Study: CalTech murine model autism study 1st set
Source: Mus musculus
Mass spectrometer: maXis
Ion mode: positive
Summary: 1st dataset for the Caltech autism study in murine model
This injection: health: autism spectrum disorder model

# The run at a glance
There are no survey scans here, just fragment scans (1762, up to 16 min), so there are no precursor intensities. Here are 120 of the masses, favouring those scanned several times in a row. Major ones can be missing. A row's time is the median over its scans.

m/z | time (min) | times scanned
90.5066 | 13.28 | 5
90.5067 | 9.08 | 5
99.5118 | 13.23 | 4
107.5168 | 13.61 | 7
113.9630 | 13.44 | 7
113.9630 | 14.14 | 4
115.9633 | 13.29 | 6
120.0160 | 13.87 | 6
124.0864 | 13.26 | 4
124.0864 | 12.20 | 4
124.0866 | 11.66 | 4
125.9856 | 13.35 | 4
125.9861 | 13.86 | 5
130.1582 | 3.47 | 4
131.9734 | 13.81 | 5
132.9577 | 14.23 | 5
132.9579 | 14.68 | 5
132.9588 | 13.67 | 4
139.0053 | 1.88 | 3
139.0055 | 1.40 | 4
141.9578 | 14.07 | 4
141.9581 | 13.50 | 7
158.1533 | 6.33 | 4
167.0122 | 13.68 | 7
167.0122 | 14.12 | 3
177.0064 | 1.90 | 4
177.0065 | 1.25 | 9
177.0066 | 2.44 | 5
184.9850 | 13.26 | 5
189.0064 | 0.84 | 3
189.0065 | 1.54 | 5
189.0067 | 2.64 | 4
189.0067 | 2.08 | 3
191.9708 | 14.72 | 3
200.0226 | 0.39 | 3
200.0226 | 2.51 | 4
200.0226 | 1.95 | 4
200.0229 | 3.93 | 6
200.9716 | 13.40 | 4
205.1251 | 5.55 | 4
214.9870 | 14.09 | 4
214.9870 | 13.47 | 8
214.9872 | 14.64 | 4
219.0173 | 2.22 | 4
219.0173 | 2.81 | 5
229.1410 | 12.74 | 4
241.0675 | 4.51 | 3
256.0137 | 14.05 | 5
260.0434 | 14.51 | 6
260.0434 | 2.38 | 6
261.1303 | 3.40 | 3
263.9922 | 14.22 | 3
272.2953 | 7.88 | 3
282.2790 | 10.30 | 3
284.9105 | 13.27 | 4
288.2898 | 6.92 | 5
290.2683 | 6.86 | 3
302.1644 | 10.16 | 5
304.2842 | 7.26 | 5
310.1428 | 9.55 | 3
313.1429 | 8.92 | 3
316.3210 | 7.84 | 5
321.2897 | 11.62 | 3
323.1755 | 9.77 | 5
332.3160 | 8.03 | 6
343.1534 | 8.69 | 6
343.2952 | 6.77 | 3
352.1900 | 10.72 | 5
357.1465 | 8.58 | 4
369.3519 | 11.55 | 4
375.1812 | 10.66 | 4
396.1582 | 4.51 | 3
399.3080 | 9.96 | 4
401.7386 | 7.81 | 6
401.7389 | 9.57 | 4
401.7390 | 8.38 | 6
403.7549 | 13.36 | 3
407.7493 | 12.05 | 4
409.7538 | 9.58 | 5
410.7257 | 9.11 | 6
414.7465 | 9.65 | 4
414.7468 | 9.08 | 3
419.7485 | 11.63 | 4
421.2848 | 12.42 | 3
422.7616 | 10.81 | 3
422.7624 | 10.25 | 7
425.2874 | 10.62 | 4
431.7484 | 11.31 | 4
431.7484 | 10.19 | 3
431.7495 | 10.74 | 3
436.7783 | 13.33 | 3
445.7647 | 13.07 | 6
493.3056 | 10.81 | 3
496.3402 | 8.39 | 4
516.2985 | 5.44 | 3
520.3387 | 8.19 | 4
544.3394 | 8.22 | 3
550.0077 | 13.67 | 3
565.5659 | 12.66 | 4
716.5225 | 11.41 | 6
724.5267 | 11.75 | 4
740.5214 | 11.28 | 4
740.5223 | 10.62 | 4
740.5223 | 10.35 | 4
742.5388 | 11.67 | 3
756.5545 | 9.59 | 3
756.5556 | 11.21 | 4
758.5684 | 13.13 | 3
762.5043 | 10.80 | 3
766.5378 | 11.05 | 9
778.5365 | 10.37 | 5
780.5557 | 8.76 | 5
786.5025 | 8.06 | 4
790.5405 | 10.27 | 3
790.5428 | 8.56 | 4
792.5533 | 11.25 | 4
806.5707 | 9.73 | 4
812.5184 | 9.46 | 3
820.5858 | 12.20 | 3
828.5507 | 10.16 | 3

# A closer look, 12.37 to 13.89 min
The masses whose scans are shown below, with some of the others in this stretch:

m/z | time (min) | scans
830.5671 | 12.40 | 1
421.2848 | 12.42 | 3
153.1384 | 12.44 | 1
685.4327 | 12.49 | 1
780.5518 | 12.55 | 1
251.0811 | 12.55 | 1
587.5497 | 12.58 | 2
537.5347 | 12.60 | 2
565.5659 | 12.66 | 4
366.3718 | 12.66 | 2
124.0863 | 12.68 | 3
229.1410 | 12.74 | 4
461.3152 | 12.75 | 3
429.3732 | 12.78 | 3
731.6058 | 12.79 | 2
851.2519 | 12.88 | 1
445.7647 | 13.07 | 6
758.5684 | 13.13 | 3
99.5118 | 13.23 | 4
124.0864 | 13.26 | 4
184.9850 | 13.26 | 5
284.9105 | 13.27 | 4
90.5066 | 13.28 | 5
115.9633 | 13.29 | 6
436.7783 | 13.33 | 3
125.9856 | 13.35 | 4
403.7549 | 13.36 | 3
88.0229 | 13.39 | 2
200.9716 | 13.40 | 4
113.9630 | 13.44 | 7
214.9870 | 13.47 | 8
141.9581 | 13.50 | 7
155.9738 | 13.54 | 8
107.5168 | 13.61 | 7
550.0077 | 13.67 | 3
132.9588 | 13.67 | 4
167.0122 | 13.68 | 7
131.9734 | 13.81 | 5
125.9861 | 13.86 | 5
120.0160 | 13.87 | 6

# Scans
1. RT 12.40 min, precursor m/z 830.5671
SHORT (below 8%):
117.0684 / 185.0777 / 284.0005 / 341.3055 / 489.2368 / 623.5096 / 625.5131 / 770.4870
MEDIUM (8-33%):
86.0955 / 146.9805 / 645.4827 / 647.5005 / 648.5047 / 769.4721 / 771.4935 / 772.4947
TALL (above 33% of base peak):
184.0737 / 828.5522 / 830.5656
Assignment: The ion is C46H82NNaO8P+. Class: Glycerophospholipids.
Peak formulas, by exact mass: 86.0955: C5H12N+; 117.0684: C9H9+; 146.9805: C2H5NaO4P+; 341.3055: C21H41O3+; 489.2368: C25H39NaO6P+; 771.4935: C43H73NaO8P+ (loss of C3H9N); 830.5656: C46H82NNaO8P+ precursor

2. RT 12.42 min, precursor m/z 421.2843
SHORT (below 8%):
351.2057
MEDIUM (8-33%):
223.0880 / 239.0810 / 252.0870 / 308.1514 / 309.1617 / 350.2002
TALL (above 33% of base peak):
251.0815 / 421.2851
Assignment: Ion C27H37N2O2+, likely [M+H]+ of C27H36N2O2; structure open. Class: Anthracenes.
Possible structures for C27H36N2O2 [M+H]+ (probability): 1-(2-ethylhexylamino)-4-(pentylamino)anthracene-9,10-dione, CCCCCNc1ccc(NCC(CC)CCCC)c2c1C(=O)c1ccccc1C2=O, p=10%; CCCCCCCCNc1ccc(NCCCCC)c2c1C(=O)c1ccccc1C2=O (in silico), p=9%; CCCCC(CC)CNc1ccc(NCCC(C)C)c2c1C(=O)c1ccccc1C2=O, p=9%; not listed, p=72%
Peak formulas, by exact mass: 239.0810: C14H11N2O2+ (loss of C13H26); 251.0815: C15H11N2O2+ (loss of C12H26); 308.1514: C19H20N2O2+•; 350.2002: C22H26N2O2+•; 421.2851: C27H37N2O2+ precursor

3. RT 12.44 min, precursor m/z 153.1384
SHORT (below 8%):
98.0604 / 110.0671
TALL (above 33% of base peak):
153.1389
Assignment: Tentative composition C9H17N2+. This scan alone may not settle the call.

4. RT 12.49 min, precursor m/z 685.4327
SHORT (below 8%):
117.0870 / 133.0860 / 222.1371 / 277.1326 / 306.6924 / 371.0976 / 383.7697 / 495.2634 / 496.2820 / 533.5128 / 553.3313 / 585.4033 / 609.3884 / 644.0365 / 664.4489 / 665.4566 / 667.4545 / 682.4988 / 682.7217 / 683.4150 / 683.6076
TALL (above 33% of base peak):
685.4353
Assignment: Tentative composition C42H63NaO4P+. This ion alone may not settle the call.

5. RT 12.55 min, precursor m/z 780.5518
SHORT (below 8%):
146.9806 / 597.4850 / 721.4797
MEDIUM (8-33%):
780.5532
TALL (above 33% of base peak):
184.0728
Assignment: Tentative composition C42H80NNaO8P+.
Peak formulas, by exact mass: 146.9806: C2H5NaO4P+; 721.4797: C39H71NaO8P+ (loss of C3H9N); 780.5532: C42H80NNaO8P+ precursor

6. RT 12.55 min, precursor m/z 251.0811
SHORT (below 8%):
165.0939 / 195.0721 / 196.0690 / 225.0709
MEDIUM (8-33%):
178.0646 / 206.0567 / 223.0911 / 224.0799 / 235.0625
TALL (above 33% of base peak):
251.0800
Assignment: Tentative composition C15H11N2O2+.

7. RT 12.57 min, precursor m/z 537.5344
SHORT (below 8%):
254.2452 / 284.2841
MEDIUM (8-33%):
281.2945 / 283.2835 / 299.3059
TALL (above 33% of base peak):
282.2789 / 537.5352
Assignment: [M+H]+ of C34H68N2O2; a weak lead is N-[2-(hexadecanoylamino)ethyl]hexadecanamide, CCCCCCCCCCCCCCCC(=O)NCCNC(=O)CCCCCCCCCCCCCCC or something close to it. Class: Fatty Acyls.
Peak formulas, by exact mass: 254.2452: C16H32NO+; 281.2945: C18H37N2+; 282.2789: C18H36NO+; 299.3059: C18H39N2O+; 537.5352: C34H69N2O2+ precursor

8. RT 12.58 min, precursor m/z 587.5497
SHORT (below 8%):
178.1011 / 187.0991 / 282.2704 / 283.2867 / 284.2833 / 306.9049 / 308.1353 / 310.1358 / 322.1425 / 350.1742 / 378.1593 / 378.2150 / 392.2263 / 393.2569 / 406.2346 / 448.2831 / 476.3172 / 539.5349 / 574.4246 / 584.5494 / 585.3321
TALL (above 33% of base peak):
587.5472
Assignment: The ion is C36H72N2NaO2+. This ion alone may not settle the call.

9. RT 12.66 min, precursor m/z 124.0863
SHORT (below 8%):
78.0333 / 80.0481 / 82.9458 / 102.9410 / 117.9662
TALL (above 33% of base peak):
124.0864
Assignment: Ion C6H10N3+, likely [M+H]+ of C6H9N3; structure open.

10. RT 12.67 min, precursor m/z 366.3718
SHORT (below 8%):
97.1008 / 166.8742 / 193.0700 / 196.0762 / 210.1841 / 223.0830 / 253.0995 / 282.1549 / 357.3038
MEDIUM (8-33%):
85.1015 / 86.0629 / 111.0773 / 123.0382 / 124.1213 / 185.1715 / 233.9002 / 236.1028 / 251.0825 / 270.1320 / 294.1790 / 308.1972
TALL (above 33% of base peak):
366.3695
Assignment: Tentative composition C24H48NO+.

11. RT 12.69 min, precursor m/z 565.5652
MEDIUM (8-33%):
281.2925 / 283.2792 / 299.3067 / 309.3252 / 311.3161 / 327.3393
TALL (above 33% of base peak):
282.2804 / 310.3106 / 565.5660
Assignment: Ion C36H73N2O2+, likely [M+H]+ of C36H72N2O2; structure open. Class: Fatty Acyls.
Possible structures for C36H72N2O2 [M+H]+ (probability): N-[2-(hexadecanoylamino)ethyl]octadecanamide, CCCCCCCCCCCCCCCCCC(=O)NCCNC(=O)CCCCCCCCCCCCCCC, p=52%; not listed, p=48%
Peak formulas, by exact mass: 281.2925: C18H37N2+; 299.3067: C18H39N2O+; 309.3252: C20H41N2+; 310.3106: C20H40NO+; 565.5660: C36H73N2O2+ precursor

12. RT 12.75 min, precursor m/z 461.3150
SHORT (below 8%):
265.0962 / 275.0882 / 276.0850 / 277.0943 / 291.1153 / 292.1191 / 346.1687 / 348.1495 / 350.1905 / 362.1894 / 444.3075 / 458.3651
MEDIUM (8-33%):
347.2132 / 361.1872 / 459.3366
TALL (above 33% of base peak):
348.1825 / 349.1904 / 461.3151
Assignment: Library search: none. Candidate ion formulas, none certain: C30H41N2O2+ 0.78; C22H45N4O4S+ 0.08. Top candidate: [M+H]+ of C30H40N2O2. Assuming C30H41N2O2+: fragment formulas: 361.1872 C23H25N2O2+, 349.1904 C22H25N2O2+, 277.0943 C17H13N2O2+, 265.0962 C16H13N2O2+.

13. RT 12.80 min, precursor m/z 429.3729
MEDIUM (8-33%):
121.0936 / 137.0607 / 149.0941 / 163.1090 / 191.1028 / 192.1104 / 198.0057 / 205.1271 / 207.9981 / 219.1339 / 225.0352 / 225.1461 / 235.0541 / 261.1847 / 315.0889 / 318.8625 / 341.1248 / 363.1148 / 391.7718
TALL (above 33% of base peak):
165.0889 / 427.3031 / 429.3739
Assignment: The ion is C29H49O2+. Some main peaks are unassigned, so the spectrum may be mixed.

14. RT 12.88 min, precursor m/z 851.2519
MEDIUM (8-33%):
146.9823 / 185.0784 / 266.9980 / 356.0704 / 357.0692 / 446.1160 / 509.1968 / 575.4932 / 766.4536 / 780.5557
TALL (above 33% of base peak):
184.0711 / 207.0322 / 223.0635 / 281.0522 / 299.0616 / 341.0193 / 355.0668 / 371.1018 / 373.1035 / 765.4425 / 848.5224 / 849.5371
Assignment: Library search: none. Formula: undetermined.

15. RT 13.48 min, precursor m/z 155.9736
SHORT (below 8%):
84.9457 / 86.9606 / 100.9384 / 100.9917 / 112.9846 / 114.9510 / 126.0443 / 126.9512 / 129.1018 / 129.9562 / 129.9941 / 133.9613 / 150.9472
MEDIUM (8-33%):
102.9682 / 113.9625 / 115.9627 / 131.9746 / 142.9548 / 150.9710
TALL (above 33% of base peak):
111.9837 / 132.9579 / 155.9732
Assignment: Likely inorganic or metal-containing ion.

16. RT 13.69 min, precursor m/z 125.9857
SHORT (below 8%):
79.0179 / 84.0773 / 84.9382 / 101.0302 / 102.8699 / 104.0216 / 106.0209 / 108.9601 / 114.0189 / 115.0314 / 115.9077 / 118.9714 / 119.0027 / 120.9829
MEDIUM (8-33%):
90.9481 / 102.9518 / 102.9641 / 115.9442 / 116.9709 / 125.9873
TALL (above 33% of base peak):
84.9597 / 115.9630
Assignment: Likely inorganic or metal-containing ion.

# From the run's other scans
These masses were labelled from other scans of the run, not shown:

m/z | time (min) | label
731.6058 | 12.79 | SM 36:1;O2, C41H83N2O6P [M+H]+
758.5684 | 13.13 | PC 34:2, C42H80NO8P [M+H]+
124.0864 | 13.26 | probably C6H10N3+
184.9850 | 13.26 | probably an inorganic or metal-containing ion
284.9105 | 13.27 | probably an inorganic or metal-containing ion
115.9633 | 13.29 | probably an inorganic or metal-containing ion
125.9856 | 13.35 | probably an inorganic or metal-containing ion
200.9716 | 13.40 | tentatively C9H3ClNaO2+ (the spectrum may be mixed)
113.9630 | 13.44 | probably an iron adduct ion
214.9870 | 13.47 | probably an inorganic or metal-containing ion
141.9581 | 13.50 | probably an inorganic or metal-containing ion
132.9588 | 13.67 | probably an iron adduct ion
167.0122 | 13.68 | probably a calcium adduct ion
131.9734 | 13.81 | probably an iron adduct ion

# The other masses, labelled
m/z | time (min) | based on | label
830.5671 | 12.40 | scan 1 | C46H82NNaO8P+
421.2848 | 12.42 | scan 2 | probably C27H36N2O2 [M+H]+
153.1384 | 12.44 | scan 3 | tentatively C9H17N2+
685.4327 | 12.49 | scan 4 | tentatively C42H63NaO4P+
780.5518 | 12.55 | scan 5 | tentatively C42H80NNaO8P+
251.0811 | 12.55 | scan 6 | tentatively C15H11N2O2+
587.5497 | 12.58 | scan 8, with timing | probably [M+Na]+ of the molecule that gives 565.5659 (C36H72N2O2)
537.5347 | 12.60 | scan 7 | tentatively N-[2-(hexadecanoylamino)ethyl]hexadecanamide or an isomer, C34H68N2O2 [M+H]+, usually a lab contaminant
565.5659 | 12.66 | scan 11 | probably C36H72N2O2 [M+H]+
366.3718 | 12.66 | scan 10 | tentatively C24H48NO+
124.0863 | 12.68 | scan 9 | probably C6H9N3 [M+H]+
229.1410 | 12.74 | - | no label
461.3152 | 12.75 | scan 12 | no label
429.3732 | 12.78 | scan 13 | probably C29H49O2+ (the spectrum may be mixed)
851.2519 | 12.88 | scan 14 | no label
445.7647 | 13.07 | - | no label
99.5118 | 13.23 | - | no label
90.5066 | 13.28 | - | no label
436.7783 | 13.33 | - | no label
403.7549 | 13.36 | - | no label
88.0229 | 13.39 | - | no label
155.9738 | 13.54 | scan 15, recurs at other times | probably an inorganic or metal-containing ion (perhaps background, or a peak's tail)
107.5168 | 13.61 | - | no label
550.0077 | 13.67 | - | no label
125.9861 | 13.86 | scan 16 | probably an inorganic or metal-containing ion
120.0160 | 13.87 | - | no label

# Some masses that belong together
- At 12.66 min, 2 masses probably come from one molecule, C36H72N2O2: 565.5659 [M+H]+ and 587.5497 [M+Na]+.